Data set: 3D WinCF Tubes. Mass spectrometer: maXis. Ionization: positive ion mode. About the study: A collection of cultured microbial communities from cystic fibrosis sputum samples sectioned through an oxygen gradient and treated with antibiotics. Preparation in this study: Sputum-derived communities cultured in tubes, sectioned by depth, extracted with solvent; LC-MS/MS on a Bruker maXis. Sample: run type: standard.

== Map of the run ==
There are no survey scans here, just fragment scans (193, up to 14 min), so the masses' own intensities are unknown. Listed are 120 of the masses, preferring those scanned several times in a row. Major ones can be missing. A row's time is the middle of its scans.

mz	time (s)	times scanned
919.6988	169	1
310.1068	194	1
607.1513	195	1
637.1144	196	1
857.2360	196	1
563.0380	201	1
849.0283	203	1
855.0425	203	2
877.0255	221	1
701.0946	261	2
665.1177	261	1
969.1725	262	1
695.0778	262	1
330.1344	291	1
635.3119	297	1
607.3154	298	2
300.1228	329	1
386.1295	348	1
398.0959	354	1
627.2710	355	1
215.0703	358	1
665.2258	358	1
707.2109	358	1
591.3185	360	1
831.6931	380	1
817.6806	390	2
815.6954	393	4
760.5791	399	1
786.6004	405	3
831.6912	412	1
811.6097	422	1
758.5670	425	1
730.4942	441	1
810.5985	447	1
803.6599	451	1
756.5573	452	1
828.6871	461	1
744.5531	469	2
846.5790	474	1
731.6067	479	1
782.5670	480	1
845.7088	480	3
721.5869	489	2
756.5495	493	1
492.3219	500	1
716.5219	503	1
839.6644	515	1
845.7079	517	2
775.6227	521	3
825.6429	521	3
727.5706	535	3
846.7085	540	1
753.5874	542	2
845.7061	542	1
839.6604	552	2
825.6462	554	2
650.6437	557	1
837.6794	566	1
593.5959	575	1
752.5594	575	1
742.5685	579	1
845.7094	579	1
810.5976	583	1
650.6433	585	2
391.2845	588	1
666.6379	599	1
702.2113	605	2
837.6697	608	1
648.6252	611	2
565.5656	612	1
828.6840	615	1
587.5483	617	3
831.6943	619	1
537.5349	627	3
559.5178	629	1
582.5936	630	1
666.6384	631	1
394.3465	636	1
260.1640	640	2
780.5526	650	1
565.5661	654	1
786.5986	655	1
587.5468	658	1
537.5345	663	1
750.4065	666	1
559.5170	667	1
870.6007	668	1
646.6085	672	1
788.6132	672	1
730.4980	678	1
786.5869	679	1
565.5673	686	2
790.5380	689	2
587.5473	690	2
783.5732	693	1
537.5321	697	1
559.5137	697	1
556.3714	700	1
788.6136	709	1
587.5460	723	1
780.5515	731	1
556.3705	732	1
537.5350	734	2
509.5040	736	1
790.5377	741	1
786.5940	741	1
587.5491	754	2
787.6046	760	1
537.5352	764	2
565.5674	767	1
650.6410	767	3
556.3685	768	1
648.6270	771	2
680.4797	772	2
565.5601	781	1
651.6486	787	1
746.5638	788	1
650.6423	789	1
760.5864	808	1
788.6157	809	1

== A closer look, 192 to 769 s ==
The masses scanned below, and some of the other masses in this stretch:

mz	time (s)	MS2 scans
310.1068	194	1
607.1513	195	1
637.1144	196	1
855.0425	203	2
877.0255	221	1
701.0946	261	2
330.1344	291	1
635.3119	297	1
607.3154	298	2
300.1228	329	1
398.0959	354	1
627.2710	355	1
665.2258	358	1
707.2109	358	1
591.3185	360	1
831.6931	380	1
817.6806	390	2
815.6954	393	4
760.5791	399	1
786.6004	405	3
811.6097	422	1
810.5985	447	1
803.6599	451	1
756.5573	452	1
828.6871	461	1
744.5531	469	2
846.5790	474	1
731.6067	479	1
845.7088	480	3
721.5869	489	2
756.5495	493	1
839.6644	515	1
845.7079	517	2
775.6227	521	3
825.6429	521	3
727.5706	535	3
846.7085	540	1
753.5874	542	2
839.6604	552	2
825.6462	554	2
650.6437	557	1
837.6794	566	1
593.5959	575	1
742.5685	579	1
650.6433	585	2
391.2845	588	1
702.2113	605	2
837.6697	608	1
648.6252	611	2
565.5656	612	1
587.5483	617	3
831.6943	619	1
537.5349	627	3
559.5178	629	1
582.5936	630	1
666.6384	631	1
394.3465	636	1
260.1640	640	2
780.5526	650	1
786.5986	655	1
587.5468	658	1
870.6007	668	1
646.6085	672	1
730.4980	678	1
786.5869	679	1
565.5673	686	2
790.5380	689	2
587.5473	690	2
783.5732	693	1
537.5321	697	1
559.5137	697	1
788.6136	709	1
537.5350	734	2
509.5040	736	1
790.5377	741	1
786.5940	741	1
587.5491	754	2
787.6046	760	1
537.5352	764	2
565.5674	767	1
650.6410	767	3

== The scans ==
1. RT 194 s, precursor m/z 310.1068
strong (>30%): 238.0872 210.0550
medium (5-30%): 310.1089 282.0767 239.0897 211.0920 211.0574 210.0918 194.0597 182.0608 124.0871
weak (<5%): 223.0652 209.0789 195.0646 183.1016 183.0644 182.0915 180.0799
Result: Best ion formula, uncertain: C18H16NO4+. Confidence 0.58.
Assigned peaks:
  m/z 310.1089 C18H16NO4+ (precursor)
  m/z 282.0767 C16H12NO4+ loss of C2H4
  m/z 238.0872 C15H12NO2+ loss of C3H4O2
  m/z 210.0918 C14H12NO+
  m/z 210.0550 C13H8NO2+
  m/z 195.0646 C10H11O4+
  m/z 194.0597 C13H8NO+
  m/z 182.0608 C12H8NO+

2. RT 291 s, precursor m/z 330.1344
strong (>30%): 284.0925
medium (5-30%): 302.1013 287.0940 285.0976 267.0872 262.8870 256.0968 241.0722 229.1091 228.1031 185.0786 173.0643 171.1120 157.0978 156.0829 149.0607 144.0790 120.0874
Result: Best ion formula, uncertain: C18H20NO5+. Confidence 0.57.
Assigned peaks:
  m/z 302.1013 C16H16NO5+ loss of C2H4
  m/z 284.0925 C16H14NO4+ loss of C2H6O
  m/z 256.0968 C15H14NO3+ loss of C3H6O2
  m/z 228.1031 C14H14NO2+
  m/z 185.0786 C9H13O4+
  m/z 144.0790 C10H10N+

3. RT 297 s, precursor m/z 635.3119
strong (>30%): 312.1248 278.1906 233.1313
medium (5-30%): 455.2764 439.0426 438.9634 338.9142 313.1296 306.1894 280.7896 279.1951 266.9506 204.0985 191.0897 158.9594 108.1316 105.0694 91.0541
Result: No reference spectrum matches. Formula: undetermined. Fragments with one fitting formula: 105.0694 C8H9+, 91.0541 C7H7+.

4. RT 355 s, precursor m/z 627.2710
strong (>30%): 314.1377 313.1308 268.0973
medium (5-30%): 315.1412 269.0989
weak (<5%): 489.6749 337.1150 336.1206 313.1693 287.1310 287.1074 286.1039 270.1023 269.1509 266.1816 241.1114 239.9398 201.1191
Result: Ion formula C36H39N2O8+; adduct and structure open. Confidence 0.99. Class: Coumarins and derivatives.
Assigned peaks:
  m/z 336.1206 C20H18NO4+
  m/z 314.1377 C18H20NO4+
  m/z 313.1308 C21H17N2O+
  m/z 268.0973 C16H14NO3+

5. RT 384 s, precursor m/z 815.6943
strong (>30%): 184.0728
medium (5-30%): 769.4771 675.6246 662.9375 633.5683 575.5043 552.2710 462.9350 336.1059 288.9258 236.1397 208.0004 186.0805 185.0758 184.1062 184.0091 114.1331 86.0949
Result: Likely the lipid SM 42:1;O2 (C47H95N2O6P, [M+H]+). A better scan would help confirm this. Confidence 0.73.
Assigned peaks:
  m/z 633.5683 C36H78N2O4P+
  m/z 236.1397 C10H23NO3P+
  m/z 86.0949 C5H12N+

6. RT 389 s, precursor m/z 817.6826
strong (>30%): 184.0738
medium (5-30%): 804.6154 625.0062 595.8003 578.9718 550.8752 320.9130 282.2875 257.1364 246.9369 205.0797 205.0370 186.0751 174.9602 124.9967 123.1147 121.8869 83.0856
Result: A weak lead: PC O-38:2, C46H90NO7P, [M+NH4]+. A better scan would help confirm this. Confidence 0.69.
Assigned peaks:
  m/z 205.0370 C6H10N2O4P+
  m/z 186.0751 C8H12NO4+
  m/z 124.9967 C4HN2O3+
  m/z 83.0856 C6H11+

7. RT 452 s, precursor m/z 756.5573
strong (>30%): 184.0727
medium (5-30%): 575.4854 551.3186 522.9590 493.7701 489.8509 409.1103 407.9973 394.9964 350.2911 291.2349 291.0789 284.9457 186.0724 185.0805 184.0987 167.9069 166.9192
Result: [M+H]+ of PC 34:3, C42H78NO8P (rule-based lipid annotation).
Assigned peaks:
  m/z 350.2911 C18H40NO5+
  m/z 185.0805 C9H13O4+

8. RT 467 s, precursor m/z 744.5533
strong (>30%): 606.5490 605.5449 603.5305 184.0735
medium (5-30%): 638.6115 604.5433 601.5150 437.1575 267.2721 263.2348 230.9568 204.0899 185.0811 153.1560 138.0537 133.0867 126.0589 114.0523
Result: Best ion formula, uncertain: C41H79NO8P+. Confidence 0.74. Class: Glycerophospholipids.
Assigned peaks:
  m/z 604.5433 C35H75NO4P+
  m/z 603.5305 C39H71O4+
  m/z 601.5150 C39H69O4+
  m/z 263.2348 C18H31O+
  m/z 185.0811 C9H13O4+
  m/z 138.0537 C7H8NO2+

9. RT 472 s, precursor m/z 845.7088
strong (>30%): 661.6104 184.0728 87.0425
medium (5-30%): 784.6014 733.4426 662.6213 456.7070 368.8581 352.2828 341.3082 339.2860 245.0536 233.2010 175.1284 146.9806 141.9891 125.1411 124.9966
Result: A weak lead: PC O-40:2, C48H94NO7P, [M+NH4]+. Confidence 0.57.
Assigned peaks:
  m/z 352.2828 C21H38NO3+
  m/z 339.2860 C21H39O3+
  m/z 141.9891 CH5NO5P+
  m/z 124.9966 C4HN2O3+
  m/z 87.0425 C4H7O2+

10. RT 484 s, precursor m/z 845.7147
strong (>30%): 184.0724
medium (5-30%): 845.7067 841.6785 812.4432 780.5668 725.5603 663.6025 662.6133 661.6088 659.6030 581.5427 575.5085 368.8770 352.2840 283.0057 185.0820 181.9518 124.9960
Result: Best ion formula, uncertain: C48H98N2O7P+. A better scan would help confirm this. Confidence 0.72.
Assigned peaks:
  m/z 845.7067 C48H98N2O7P+ (precursor)
  m/z 662.6133 C39H85NO4P+
  m/z 352.2840 C21H38NO3+

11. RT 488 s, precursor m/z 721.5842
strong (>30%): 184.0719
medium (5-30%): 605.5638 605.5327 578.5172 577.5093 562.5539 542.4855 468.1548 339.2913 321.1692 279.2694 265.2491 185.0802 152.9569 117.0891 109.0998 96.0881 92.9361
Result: A weak lead: PC O-31:1, C39H78NO7P, [M+NH4]+. Confidence 0.57.
Assigned peaks:
  m/z 562.5539 C37H72NO2+
  m/z 279.2694 C19H35O+
  m/z 185.0802 C9H13O4+
  m/z 152.9569 C2H2O6P+
  m/z 109.0998 C8H13+

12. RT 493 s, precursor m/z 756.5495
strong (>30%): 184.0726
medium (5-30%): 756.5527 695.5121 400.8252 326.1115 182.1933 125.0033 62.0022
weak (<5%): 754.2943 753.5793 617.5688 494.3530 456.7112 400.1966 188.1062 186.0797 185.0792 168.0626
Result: phosphatidylcholine; PC 34:3; C42H78NO8P; [M+H]+.
Assigned peaks:
  m/z 756.5527 C42H79NO8P+ (precursor)
  m/z 188.1062 C12H14NO+
  m/z 185.0792 C9H13O4+
  m/z 62.0022 C4N+

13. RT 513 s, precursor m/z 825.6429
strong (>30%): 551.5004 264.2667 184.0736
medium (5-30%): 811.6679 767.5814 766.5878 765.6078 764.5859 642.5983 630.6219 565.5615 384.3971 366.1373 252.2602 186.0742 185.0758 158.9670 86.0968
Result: A weak lead: SM 42:4;O3, C47H89N2O7P, [M+H]+. A better scan would help confirm this. Confidence 0.58.
Assigned peaks:
  m/z 765.6078 C46H86O6P+ loss of CH4N2O
  m/z 764.5859 C45H83NO6P+ loss of C2H7NO
  m/z 565.5615 C36H73N2O2+
  m/z 264.2667 C18H34N+
  m/z 186.0742 C8H12NO4+
  m/z 158.9670 CH4O7P+
  m/z 86.0968 C5H12N+

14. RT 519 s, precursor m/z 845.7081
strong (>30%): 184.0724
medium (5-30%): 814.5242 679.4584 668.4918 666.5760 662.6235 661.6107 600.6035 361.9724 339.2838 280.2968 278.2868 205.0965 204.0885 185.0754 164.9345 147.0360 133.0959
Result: Likely the lipid PC O-40:2 (C48H94NO7P, [M+NH4]+). Confidence 0.74.
Assigned peaks:
  m/z 666.5760 C37H81NO6P+
  m/z 600.6035 C41H78NO+
  m/z 280.2968 C19H38N+
  m/z 133.0959 C5H13N2O2+

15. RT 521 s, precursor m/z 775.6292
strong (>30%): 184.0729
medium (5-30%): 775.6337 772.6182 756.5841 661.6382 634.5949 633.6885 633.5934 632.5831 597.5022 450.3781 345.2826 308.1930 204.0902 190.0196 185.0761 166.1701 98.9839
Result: Best ion formula, uncertain: C43H88N2O7P+.
Assigned peaks:
  m/z 775.6337 C43H88N2O7P+ (precursor)
  m/z 661.6382 C39H86N2O3P+
  m/z 98.9839 H4O4P+

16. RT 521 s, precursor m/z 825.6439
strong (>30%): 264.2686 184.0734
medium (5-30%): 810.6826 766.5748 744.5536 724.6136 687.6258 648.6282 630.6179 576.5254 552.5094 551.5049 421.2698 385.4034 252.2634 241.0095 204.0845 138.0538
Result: Best ion formula, uncertain: C47H90N2O7P+.
Assigned peaks:
  m/z 766.5748 C44H81NO7P+ loss of C3H9N
  m/z 648.6282 C42H82NO3+
  m/z 630.6179 C42H80NO2+
  m/z 385.4034 C25H53O2+
  m/z 264.2686 C18H34N+
  m/z 138.0538 C7H8NO2+

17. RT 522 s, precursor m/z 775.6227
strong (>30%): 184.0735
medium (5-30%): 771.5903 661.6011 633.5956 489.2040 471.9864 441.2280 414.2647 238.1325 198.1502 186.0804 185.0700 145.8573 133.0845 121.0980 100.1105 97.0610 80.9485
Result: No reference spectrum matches. Formula: undetermined. Fragments with one fitting formula: 100.1105 C6H14N+.

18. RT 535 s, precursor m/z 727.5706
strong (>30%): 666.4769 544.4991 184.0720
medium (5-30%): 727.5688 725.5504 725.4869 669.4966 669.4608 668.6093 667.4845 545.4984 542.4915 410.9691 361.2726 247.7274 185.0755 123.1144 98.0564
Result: Best ion formula, uncertain: C41H80N2O6P+. A better scan would help confirm this.

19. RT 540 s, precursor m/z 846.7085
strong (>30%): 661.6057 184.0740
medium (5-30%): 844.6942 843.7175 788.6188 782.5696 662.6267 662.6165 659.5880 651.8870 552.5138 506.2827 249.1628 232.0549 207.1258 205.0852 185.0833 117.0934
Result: A weak lead: PC O-40:2, C48H94NO7P, [M+NH4]+. What was isolated is the M+1 isotope of that ion. Confidence 0.69.

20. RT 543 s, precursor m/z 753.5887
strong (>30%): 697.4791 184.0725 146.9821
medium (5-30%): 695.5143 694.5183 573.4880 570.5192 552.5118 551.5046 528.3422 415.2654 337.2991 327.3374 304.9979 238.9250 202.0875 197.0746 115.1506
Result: Best ion formula, uncertain: C43H82N2O6P+. Confidence 0.57.
Assigned peaks:
  m/z 695.5143 C39H72N2O6P+ loss of C4H10
  m/z 694.5183 C40H73NO6P+ loss of C3H9N
  m/z 552.5118 C38H66NO+
  m/z 528.3422 C28H51NO6P+
  m/z 327.3374 C20H43N2O+

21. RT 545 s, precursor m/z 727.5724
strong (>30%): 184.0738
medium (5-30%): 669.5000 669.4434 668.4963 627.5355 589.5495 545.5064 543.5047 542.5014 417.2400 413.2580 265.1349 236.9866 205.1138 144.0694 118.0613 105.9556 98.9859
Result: A weak lead: SM 36:3;O2, C41H79N2O6P, [M+H]+. Confidence 0.63.
Assigned peaks:
  m/z 669.5000 C37H70N2O6P+ loss of C4H10
  m/z 668.4963 C38H71NO6P+ loss of C3H9N
  m/z 417.2400 C21H38O6P+
  m/z 413.2580 C21H38N2O4P+

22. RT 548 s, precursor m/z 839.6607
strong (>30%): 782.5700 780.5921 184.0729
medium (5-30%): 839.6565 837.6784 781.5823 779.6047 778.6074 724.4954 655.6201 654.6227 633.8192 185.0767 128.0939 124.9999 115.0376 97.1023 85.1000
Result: A weak lead: PC O-40:5, C48H88NO7P, [M+NH4]+. Confidence 0.57.
Assigned peaks:
  m/z 839.6565 C48H92N2O7P+ (precursor)
  m/z 781.5823 C44H82N2O7P+ loss of C4H10
  m/z 780.5921 C45H83NO7P+ loss of C3H9N
  m/z 779.6047 C45H84N2O6P+ loss of C3H8O
  m/z 778.6074 C46H85NO6P+ loss of C2H7NO
  m/z 124.9999 C2H6O4P+
  m/z 115.0376 C5H7O3+
  m/z 97.1023 C7H13+
  m/z 85.1000 C6H13+

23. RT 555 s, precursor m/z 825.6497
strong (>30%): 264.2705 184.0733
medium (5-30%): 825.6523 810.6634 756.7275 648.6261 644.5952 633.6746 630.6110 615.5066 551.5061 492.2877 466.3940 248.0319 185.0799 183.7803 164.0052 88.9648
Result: Best ion formula, uncertain: C47H90N2O7P+.
Assigned peaks:
  m/z 825.6523 C47H90N2O7P+ (precursor)
  m/z 648.6261 C42H82NO3+
  m/z 644.5952 C42H78NO3+
  m/z 185.0799 C9H13O4+

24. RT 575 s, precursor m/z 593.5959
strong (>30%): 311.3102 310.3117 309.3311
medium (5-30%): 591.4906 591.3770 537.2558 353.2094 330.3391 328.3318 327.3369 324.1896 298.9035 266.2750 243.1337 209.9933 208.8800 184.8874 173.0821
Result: C38H77N2O2+; most likely C38H76N2O2 as [M+H]+. No structure assigned.

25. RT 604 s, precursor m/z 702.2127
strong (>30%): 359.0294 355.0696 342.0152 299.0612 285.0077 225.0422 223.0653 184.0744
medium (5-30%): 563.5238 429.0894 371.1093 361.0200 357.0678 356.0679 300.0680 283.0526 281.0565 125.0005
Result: Likely siloxane background ion. Confidence 0.95.

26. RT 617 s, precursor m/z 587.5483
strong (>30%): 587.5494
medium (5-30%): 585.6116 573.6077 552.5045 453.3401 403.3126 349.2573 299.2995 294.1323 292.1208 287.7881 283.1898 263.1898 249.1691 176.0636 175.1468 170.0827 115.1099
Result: Best ion formula, uncertain: C36H72N2NaO2+. This ion alone may not settle the call.

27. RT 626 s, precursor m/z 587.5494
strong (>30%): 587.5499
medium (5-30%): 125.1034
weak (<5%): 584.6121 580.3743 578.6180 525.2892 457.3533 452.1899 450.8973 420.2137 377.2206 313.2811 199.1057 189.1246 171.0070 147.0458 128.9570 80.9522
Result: Best ion formula, uncertain: C36H72N2NaO2+. This ion alone may not settle the call.

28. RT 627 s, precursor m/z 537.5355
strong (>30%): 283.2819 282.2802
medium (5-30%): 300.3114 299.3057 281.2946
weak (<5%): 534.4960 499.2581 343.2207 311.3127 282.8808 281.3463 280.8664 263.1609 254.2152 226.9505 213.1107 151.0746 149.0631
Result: [M+H]+ of C34H68N2O2; a weak lead is N-[2-(hexadecanoylamino)ethyl]hexadecanamide, CCCCCCCCCCCCCCCC(=O)NCCNC(=O)CCCCCCCCCCCCCCC or something close to it. A better scan would help confirm this. Confidence 0.50.
Assigned peaks:
  m/z 299.3057 C18H39N2O+
  m/z 282.2802 C18H36NO+
  m/z 281.2946 C18H37N2+
Ranked candidates for C34H68N2O2 [M+H]+:
  N-[2-(hexadecanoylamino)ethyl]hexadecanamide, CCCCCCCCCCCCCCCC(=O)NCCNC(=O)CCCCCCCCCCCCCCC, p=32%
  other, p=68%

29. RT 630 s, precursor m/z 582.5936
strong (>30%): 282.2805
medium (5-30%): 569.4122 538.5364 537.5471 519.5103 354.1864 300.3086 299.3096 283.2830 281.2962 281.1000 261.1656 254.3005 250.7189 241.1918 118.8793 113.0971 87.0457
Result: Ion formula C36H76N3O2+; adduct and structure open. This ion alone may not settle the call. Confidence 0.95.
Assigned peaks:
  m/z 282.2805 C18H36NO+
  m/z 281.2962 C18H37N2+
  m/z 241.1918 C13H25N2O2+
  m/z 113.0971 C7H13O+

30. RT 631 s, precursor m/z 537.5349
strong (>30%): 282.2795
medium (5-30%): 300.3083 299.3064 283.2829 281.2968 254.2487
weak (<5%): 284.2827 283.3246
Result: [M+H]+ of C34H68N2O2; a weak lead is N-[2-(hexadecanoylamino)ethyl]hexadecanamide, CCCCCCCCCCCCCCCC(=O)NCCNC(=O)CCCCCCCCCCCCCCC or something close to it. Confidence 0.65. Class: Fatty Acyls.
Assigned peaks:
  m/z 299.3064 C18H39N2O+
  m/z 282.2795 C18H36NO+
  m/z 254.2487 C16H32NO+

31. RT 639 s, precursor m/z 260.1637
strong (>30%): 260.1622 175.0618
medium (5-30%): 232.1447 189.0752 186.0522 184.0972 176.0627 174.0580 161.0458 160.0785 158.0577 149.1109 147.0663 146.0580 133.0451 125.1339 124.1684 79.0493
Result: C16H22NO2+; most likely C16H21NO2 as [M+H]+. No structure assigned.

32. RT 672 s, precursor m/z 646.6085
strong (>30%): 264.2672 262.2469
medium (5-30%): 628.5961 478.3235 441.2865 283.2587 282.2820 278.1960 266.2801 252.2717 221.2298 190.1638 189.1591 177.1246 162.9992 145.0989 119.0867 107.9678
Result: C42H80NO3+; most likely C42H79NO3 as [M+H]+. No structure assigned. Some main peaks are unassigned, so the spectrum may be mixed.

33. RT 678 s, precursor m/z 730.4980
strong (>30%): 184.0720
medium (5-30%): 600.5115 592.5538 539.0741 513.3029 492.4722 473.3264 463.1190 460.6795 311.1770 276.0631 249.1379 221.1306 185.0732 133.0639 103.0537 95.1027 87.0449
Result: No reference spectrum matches. Candidate ion formulas, none certain: C39H73NO9P+ 0.13. Fragments with one fitting formula: 103.0537 C8H7+, 87.0449 C4H7O2+.

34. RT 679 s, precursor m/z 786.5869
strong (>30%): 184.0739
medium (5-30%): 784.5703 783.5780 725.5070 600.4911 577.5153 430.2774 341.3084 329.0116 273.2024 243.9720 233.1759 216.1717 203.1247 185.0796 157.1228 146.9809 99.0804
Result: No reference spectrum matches. Formula: undetermined. Fragments with one fitting formula: 157.1228 C9H17O2+.

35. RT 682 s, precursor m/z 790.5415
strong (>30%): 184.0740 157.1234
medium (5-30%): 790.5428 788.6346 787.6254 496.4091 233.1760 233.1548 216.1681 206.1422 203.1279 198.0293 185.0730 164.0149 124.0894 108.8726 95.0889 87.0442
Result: Best ion formula, uncertain: C45H77NO8P+. Confidence 0.57.
Assigned peaks:
  m/z 790.5428 C45H77NO8P+ (precursor)
  m/z 233.1548 C15H21O2+
  m/z 203.1279 C10H19O4+
  m/z 198.0293 C8H9NO3P+
  m/z 87.0442 C4H7O2+

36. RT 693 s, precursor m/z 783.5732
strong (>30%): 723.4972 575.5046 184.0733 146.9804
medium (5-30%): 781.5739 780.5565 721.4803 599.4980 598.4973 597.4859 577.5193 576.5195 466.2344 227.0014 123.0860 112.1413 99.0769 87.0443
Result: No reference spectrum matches. Formula: undetermined. Fragments with one fitting formula: 87.0443 C4H7O2+.

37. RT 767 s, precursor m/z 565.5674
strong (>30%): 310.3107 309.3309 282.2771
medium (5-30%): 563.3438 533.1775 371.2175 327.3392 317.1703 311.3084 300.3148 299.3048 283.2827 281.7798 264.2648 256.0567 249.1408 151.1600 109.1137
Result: Best ion formula, uncertain: C36H73N2O2+.

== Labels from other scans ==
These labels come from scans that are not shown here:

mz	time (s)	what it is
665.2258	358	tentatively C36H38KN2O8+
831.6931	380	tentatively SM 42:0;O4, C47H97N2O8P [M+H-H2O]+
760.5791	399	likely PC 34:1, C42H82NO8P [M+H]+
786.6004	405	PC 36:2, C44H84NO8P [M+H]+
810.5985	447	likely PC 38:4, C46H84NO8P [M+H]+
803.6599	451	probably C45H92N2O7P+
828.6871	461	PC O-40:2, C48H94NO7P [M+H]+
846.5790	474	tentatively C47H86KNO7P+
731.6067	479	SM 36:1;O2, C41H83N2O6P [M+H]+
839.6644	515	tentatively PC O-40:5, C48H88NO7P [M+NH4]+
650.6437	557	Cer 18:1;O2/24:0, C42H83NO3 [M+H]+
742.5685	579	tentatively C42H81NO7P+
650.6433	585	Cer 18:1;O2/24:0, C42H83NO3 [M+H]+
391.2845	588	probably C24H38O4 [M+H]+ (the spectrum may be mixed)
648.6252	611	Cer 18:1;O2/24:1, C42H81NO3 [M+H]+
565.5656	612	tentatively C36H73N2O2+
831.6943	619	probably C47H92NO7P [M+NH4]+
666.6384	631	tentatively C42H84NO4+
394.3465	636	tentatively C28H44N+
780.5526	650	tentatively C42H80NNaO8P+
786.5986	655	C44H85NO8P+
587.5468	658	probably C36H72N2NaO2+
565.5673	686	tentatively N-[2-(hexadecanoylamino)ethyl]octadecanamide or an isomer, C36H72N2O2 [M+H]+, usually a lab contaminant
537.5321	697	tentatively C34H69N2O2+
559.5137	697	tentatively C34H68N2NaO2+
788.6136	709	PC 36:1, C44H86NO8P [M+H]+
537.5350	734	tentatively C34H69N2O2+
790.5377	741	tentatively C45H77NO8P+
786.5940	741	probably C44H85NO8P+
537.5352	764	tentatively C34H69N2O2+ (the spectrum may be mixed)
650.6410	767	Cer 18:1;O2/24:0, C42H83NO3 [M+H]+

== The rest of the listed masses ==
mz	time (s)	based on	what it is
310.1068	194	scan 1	tentatively C18H16NO4+
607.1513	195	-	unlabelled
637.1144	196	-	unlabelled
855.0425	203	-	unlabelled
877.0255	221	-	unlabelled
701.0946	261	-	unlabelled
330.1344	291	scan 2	tentatively C18H20NO5+
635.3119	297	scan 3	unlabelled
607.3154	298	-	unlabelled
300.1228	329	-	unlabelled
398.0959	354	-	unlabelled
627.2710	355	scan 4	C36H39N2O8+
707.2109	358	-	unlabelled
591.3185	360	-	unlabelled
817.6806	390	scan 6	tentatively PC O-38:2, C46H90NO7P [M+NH4]+
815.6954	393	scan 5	likely SM 42:1;O2, C47H95N2O6P [M+H]+
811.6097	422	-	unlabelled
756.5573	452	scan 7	PC 34:3, C42H78NO8P [M+H]+
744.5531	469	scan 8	tentatively C41H79NO8P+
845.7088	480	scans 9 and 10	tentatively PC O-40:2, C48H94NO7P [M+NH4]+
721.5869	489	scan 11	tentatively PC O-31:1, C39H78NO7P [M+NH4]+
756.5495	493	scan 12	PC 34:3, C42H78NO8P [M+H]+
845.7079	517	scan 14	likely PC O-40:2, C48H94NO7P [M+NH4]+
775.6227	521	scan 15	tentatively C43H88N2O7P+
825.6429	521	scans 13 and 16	tentatively SM 42:4;O3, C47H89N2O7P [M+H]+
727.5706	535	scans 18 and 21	tentatively SM 36:3;O2, C41H79N2O6P [M+H]+
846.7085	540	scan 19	perhaps an isotope peak of C48H98N2O7P+
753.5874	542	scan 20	tentatively C43H82N2O6P+
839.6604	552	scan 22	tentatively PC O-40:5, C48H88NO7P [M+NH4]+
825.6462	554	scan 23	tentatively C47H90N2O7P+
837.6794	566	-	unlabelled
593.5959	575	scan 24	probably C38H76N2O2 [M+H]+
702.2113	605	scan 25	probably a siloxane background ion
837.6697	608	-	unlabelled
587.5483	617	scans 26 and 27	tentatively C36H72N2NaO2+
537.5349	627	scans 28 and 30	tentatively N-[2-(hexadecanoylamino)ethyl]hexadecanamide or an isomer, C34H68N2O2 [M+H]+, usually a lab contaminant
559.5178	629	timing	probably [M+Na]+ of the molecule that gives 537.5349 (tentatively N-[2-(hexadecanoylamino)ethyl]hexadecanamide or an isomer), usually a lab contaminant
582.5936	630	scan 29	probably C36H76N3O2+
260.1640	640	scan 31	probably C16H21NO2 [M+H]+
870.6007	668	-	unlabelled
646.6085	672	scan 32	probably C42H79NO3 [M+H]+ (the spectrum may be mixed)
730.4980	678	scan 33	unlabelled
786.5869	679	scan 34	unlabelled
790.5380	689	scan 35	tentatively C45H77NO8P+
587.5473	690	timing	probably [M+Na]+ of the molecule that gives 565.5673 (tentatively N-[2-(hexadecanoylamino)ethyl]octadecanamide or an isomer), usually a lab contaminant
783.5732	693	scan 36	unlabelled
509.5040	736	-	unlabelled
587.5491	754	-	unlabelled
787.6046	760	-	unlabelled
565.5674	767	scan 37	tentatively C36H73N2O2+

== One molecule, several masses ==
- At 627 s, 2 masses probably come from one molecule, tentatively N-[2-(hexadecanoylamino)ethyl]hexadecanamide or an isomer (C34H68N2O2), usually a lab contaminant: 537.5349 [M+H]+ and 559.5178 [M+Na]+.
- At 686 s, 2 masses probably come from one molecule, tentatively N-[2-(hexadecanoylamino)ethyl]octadecanamide or an isomer (C36H72N2O2), usually a lab contaminant: 565.5673 [M+H]+ and 587.5473 [M+Na]+.